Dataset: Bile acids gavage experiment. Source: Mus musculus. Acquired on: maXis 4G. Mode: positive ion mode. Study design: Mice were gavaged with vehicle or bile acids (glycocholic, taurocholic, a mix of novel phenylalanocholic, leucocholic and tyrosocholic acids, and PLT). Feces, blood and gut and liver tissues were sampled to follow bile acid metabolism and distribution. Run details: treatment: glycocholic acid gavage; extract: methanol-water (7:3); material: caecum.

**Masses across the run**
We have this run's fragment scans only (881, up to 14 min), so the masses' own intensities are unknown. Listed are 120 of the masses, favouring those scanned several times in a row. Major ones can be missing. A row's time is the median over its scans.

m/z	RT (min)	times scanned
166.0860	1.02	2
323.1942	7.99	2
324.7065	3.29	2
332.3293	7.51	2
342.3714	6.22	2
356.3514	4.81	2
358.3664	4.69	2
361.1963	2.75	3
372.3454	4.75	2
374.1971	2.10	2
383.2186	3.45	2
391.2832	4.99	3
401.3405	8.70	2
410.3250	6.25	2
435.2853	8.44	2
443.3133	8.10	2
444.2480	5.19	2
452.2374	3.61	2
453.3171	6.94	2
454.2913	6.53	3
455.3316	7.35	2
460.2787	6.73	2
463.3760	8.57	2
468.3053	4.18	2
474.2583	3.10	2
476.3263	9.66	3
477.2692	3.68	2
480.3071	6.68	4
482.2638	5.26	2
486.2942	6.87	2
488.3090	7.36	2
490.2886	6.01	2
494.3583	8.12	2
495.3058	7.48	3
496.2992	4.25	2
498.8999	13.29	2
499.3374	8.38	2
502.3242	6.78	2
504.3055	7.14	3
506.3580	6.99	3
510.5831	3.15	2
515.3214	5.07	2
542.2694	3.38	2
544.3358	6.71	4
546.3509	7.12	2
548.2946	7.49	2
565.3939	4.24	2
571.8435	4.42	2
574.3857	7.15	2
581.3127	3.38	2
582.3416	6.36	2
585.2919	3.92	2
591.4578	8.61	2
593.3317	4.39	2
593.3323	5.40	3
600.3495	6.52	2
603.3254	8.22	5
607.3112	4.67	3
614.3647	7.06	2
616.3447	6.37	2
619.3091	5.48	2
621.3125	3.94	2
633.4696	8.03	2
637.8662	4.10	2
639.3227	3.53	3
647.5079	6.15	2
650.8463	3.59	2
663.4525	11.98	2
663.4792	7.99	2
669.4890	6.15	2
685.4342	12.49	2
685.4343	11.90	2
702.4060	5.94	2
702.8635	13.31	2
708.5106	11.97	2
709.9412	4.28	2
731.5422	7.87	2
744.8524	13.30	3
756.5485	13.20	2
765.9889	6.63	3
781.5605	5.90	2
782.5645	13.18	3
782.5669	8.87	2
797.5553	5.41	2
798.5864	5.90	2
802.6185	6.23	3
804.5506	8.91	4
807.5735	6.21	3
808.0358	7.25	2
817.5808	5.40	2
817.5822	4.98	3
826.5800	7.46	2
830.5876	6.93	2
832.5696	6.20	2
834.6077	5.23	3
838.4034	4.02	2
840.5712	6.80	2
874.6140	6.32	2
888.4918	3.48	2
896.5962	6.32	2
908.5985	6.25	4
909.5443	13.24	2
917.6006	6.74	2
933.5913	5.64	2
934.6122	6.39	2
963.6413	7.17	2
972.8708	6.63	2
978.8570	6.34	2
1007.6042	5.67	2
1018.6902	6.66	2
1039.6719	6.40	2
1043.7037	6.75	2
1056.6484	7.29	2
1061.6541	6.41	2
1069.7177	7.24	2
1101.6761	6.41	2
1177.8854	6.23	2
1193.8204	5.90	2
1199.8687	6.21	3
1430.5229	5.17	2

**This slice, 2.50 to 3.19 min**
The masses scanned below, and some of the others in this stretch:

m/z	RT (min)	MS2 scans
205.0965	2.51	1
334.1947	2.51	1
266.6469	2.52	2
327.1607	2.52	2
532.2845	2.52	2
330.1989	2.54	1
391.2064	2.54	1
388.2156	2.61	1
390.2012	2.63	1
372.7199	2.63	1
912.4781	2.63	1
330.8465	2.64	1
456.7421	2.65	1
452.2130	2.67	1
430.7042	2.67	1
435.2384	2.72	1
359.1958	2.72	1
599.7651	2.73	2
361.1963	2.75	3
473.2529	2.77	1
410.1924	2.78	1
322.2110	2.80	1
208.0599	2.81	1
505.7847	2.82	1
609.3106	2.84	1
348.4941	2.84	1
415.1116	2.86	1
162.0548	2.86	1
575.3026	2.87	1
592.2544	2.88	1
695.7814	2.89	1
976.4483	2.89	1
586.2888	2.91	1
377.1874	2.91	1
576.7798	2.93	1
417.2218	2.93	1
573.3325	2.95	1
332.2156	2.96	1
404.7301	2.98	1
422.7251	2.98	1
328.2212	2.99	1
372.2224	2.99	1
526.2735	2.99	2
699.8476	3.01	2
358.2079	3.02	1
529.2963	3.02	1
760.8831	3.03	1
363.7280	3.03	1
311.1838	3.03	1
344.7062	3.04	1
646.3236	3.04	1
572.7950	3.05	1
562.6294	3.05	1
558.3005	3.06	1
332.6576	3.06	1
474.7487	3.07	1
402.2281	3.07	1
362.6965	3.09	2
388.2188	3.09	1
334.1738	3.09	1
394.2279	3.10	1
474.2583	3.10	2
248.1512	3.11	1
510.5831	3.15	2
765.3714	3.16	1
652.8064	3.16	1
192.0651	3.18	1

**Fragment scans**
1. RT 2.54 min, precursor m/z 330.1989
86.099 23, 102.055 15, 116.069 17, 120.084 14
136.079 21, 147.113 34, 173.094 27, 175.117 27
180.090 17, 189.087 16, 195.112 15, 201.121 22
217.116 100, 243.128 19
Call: Best ion formula, uncertain: C15H28N3O5+. This scan alone may not settle the call.

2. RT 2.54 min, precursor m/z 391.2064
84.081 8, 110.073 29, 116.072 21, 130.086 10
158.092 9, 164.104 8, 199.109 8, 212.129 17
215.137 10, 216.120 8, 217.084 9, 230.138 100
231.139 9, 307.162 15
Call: Likely formula C17H30N2O8 ([M+H]+, ion C17H31N2O8+). This scan alone may not settle the call. Estimated probability 0.87.
Annotated peaks: m/z 84.081 C5H10N+; m/z 130.086 C6H12NO2+; m/z 199.109 C9H15N2O3+; m/z 212.129 C11H18NO3+; m/z 230.138 C11H20NO4+
Chance of each structure for C17H30N2O8 [M+H]+: CC(C)CC(NCC(=O)C(O)C(O)C(O)CO)C(=O)N1CCCC1C(=O)O (in silico): 0.14; not listed: 0.86

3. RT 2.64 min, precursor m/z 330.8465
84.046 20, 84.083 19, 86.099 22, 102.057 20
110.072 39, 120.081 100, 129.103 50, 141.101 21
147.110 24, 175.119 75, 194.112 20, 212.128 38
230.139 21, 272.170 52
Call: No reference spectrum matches. Formula: undetermined. Low-mass fragments fit 129.103 C6H13N2O+, 120.081 C8H10N+. Commonly read as 120.081 (phenylalanine immonium), though other structures fit.

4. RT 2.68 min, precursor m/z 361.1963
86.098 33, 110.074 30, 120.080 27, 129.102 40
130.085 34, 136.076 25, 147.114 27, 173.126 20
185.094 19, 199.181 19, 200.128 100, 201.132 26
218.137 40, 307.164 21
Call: Best ion formula, uncertain: C16H29N2O7+. This scan alone may not settle the call. Estimated probability 0.89.
Annotated peaks: m/z 129.102 C6H13N2O+; m/z 136.076 C8H10NO+; m/z 185.094 C8H13N2O3+; m/z 199.181 C11H23N2O+; m/z 200.128 C10H18NO3+; m/z 307.164 C16H23N2O4+ loss of 3 H2O

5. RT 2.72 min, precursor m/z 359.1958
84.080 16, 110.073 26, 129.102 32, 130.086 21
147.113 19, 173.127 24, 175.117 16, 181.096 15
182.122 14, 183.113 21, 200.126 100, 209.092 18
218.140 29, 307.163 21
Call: Best ion formula, uncertain: C20H27N2O4+.

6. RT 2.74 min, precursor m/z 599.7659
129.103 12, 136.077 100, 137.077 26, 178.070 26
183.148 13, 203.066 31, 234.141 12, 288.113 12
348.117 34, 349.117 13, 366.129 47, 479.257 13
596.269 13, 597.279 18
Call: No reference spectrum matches. Formula: undetermined. Low-mass fragments fit 136.077 C8H10NO+, 129.103 C6H13N2O+. Commonly read as 136.077 (tyrosine immonium), though other structures fit.

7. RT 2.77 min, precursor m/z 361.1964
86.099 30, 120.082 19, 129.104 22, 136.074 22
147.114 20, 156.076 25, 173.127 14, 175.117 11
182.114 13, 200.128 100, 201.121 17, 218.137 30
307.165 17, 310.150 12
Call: Best ion formula, uncertain: C16H29N2O7+. This scan alone may not settle the call.

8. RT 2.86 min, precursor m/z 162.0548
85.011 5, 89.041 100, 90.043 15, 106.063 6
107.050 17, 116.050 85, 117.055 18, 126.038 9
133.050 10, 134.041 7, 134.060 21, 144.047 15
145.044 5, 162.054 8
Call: The ion is C9H8NO2+. This scan alone may not settle the call. Much of the strong signal is not assigned to this ion.

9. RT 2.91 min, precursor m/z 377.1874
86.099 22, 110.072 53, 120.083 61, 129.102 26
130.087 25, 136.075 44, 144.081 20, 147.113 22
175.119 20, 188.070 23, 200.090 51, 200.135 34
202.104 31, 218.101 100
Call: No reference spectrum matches. Formula: undetermined. Low-mass fragments fit 144.081 C10H10N+.

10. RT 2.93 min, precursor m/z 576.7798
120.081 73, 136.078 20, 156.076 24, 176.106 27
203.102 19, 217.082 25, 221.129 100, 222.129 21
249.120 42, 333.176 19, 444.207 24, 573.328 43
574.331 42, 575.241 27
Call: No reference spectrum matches. Formula: undetermined. Low-mass fragments fit 120.081 C8H10N+. Commonly read as 120.081 (phenylalanine immonium), though other structures fit.

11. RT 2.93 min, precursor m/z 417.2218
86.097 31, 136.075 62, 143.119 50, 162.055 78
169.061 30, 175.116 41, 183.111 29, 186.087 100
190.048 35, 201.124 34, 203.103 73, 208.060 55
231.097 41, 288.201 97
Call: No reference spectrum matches. Formula: undetermined. Low-mass fragments fit 169.061 C7H9N2O3+, 143.119 C7H15N2O+, 86.097 C5H12N+. Commonly read as 86.097 (leucine or isoleucine immonium), though other structures fit.

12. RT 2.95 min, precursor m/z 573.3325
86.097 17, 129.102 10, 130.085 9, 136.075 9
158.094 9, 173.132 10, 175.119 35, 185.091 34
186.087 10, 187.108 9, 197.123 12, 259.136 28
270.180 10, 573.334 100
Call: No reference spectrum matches. Formula: undetermined. Low-mass fragments fit 86.097 C5H12N+. Commonly read as 86.097 (leucine or isoleucine immonium), though other structures fit.

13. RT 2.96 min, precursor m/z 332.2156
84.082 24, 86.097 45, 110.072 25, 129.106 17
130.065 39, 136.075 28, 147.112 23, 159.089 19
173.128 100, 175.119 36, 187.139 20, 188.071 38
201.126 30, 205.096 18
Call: Likely formula C15H29N3O5 ([M+H]+, ion C15H30N3O5+). This scan alone may not settle the call. Estimated probability 0.76.
Annotated peaks: m/z 84.082 C5H10N+; m/z 86.097 C5H12N+; m/z 110.072 C5H8N3+; m/z 130.065 C9H8N+; m/z 136.075 C8H10NO+; m/z 173.128 C8H17N2O2+; m/z 201.126 C12H15N3+•
Chance of each structure for C15H29N3O5 [M+H]+: Thr-Val-Leu, CC(C)CC(NC(=O)C(NC(=O)C(N)C(C)O)C(C)C)C(=O)O: 0.09; Thr-Val-Ile, CCC(C)C(NC(=O)C(NC(=O)C(N)C(C)O)C(C)C)C(=O)O: 0.05; not listed: 0.86

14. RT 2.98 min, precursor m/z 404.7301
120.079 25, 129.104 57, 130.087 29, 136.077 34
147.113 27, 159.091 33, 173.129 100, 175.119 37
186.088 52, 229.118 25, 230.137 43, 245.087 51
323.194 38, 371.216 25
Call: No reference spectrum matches. Formula: undetermined. Low-mass fragments fit 147.113 C6H15N2O2+, 136.077 C8H10NO+, 130.087 C6H12NO2+, 129.104 C6H13N2O+. Commonly read as 136.077 (tyrosine immonium), though other structures fit.

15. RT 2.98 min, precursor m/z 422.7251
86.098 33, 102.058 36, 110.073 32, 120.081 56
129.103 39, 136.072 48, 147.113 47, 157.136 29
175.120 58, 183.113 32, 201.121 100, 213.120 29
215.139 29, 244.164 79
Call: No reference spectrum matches. Formula: undetermined. Low-mass fragments fit 147.113 C6H15N2O2+, 120.081 C8H10N+. Commonly read as 120.081 (phenylalanine immonium), though other structures fit.

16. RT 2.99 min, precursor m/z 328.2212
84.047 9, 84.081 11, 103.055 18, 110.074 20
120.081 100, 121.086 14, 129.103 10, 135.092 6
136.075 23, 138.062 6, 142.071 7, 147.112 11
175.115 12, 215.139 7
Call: Likely formula C16H29N3O4 ([M+H]+, ion C16H30N3O4+). This scan alone may not settle the call. Estimated probability 0.79.
Annotated peaks: m/z 84.081 C5H10N+; m/z 103.055 C8H7+; m/z 120.081 C8H10N+; m/z 129.103 C6H13N2O+; m/z 135.092 C8H11N2+; m/z 136.075 C8H10NO+; m/z 147.112 C6H15N2O2+; m/z 215.139 C10H19N2O3+

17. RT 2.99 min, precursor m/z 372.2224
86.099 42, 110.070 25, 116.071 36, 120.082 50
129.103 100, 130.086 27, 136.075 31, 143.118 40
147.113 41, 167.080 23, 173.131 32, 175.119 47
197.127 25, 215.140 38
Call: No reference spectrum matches. Formula: undetermined. Low-mass fragments fit 147.113 C6H15N2O2+, 129.103 C6H13N2O+, 120.082 C8H10N+, 116.071 C5H10NO2+. Commonly read as 120.082 (phenylalanine immonium), though other structures fit.

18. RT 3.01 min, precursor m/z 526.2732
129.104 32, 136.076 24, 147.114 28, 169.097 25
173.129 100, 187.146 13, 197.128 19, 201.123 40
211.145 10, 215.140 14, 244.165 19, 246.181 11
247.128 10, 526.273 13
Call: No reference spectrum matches. Formula: undetermined. Low-mass fragments fit 136.076 C8H10NO+. Commonly read as 136.076 (tyrosine immonium), though other structures fit.

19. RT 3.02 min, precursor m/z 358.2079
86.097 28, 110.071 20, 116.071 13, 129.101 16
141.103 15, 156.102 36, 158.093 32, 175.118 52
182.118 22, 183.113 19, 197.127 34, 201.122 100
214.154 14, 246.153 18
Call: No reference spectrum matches. Formula: undetermined. Low-mass fragments fit 141.103 C7H13N2O+, 116.071 C5H10NO2+, 86.097 C5H12N+. Commonly read as 86.097 (leucine or isoleucine immonium), though other structures fit.

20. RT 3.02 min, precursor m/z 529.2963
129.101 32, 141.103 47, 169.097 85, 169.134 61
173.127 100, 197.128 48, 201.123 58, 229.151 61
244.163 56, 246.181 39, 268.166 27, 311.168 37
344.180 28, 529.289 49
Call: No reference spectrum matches. Formula: undetermined. Low-mass fragments fit 141.103 C7H13N2O+.

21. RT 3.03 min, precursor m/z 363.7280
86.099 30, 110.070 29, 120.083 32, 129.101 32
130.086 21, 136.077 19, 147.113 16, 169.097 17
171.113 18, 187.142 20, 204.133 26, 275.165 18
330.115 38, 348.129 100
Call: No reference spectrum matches. Formula: undetermined. Low-mass fragments fit 147.113 C6H15N2O2+.

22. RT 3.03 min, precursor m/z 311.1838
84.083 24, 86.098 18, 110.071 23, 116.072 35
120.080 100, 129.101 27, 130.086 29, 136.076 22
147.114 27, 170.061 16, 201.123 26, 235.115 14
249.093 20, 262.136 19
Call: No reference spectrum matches. Formula: undetermined. Low-mass fragments fit 86.098 C5H12N+. Commonly read as 86.098 (leucine or isoleucine immonium), though other structures fit.

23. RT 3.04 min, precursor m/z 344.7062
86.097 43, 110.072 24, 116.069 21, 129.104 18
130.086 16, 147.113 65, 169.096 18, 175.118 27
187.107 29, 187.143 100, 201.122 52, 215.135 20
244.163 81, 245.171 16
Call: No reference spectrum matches. Formula: undetermined. Low-mass fragments fit 86.097 C5H12N+. Commonly read as 86.097 (leucine or isoleucine immonium), though other structures fit.

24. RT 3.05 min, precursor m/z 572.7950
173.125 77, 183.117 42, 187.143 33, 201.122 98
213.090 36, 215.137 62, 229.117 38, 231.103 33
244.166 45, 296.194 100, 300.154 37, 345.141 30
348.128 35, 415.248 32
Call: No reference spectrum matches. Formula: undetermined.

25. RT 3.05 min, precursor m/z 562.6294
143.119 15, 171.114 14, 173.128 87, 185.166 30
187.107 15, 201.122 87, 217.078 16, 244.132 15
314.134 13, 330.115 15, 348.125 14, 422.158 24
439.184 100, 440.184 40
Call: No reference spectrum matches. Formula: undetermined. Low-mass fragments fit 143.119 C7H15N2O+.

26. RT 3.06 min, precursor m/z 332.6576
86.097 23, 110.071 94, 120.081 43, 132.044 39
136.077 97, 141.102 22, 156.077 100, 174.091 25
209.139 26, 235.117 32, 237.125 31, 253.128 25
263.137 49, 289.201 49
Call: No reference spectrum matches. Formula: undetermined. Low-mass fragments fit 120.081 C8H10N+, 86.097 C5H12N+. Commonly read as 120.081 (phenylalanine immonium), 86.097 (leucine or isoleucine immonium), though other structures fit.

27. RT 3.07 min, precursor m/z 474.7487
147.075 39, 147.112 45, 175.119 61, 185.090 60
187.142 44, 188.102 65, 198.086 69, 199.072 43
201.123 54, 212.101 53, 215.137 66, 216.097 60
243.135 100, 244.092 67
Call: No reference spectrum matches. Formula: undetermined.

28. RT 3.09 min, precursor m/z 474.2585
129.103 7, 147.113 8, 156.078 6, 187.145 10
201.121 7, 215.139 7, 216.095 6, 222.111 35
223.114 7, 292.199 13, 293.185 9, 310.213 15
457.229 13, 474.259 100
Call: Likely formula C25H35N3O6 ([M+H]+, ion C25H36N3O6+). Estimated probability 0.72.
Annotated peaks: m/z 129.103 C6H13N2O+; m/z 147.113 C6H15N2O2+; m/z 187.145 C9H19N2O2+; m/z 215.139 C10H19N2O3+; m/z 216.095 C17H12+•; m/z 222.111 C12H16NO3+; m/z 293.185 C16H25N2O3+; m/z 310.213 C16H28N3O3+; m/z 474.259 C25H36N3O6+ (precursor)

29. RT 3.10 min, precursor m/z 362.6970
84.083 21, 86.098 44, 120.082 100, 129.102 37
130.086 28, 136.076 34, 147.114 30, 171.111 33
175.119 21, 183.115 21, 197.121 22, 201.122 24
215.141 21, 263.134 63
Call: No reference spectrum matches. Formula: undetermined. Low-mass fragments fit 86.098 C5H12N+. Commonly read as 86.098 (leucine or isoleucine immonium), though other structures fit.

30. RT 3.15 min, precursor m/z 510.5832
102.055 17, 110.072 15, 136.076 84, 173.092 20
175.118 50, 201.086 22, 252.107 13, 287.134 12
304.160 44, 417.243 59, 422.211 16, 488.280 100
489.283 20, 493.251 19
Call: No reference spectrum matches. Formula: undetermined. Low-mass fragments fit 173.092 C7H13N2O3+, 102.055 C4H8NO2+.

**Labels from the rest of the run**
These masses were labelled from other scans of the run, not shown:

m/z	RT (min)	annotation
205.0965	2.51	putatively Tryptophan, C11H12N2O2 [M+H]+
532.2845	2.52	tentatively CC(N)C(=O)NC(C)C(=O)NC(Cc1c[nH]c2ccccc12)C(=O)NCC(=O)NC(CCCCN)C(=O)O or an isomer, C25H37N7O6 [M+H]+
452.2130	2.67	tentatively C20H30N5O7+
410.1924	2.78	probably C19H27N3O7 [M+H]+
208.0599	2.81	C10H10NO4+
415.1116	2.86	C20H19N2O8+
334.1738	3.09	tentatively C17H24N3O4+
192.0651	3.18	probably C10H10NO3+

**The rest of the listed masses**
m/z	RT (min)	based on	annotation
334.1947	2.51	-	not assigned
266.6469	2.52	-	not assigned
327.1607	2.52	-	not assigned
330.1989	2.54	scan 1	tentatively C15H28N3O5+
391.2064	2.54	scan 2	probably C17H30N2O8 [M+H]+
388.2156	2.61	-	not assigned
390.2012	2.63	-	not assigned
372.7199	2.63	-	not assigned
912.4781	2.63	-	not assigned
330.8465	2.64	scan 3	not assigned
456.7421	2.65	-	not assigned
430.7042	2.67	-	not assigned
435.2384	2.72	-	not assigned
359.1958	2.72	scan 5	tentatively C20H27N2O4+
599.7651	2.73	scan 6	not assigned
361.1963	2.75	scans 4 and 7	tentatively C16H29N2O7+
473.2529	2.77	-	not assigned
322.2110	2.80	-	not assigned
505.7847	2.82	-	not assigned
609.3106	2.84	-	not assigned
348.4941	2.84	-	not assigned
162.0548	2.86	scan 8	probably C9H8NO2+ (the spectrum may be mixed)
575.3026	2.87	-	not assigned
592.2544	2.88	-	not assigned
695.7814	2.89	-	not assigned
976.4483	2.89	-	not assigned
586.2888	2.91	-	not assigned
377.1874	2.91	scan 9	not assigned
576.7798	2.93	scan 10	not assigned
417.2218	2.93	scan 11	not assigned
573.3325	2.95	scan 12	not assigned
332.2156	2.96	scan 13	probably C15H29N3O5 [M+H]+
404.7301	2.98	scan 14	not assigned
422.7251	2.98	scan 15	not assigned
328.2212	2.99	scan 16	probably C16H29N3O4 [M+H]+
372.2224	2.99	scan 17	not assigned
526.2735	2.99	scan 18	not assigned
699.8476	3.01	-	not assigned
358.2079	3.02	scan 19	not assigned
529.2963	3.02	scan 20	not assigned
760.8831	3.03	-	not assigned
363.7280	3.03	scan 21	not assigned
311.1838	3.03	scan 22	not assigned
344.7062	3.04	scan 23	not assigned
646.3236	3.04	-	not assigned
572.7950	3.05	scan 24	not assigned
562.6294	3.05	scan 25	not assigned
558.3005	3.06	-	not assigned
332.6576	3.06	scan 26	not assigned
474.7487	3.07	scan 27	not assigned
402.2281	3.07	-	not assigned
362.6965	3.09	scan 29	not assigned
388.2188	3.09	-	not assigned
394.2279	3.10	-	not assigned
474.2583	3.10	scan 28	probably C25H35N3O6 [M+H]+
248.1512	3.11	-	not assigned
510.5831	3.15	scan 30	not assigned
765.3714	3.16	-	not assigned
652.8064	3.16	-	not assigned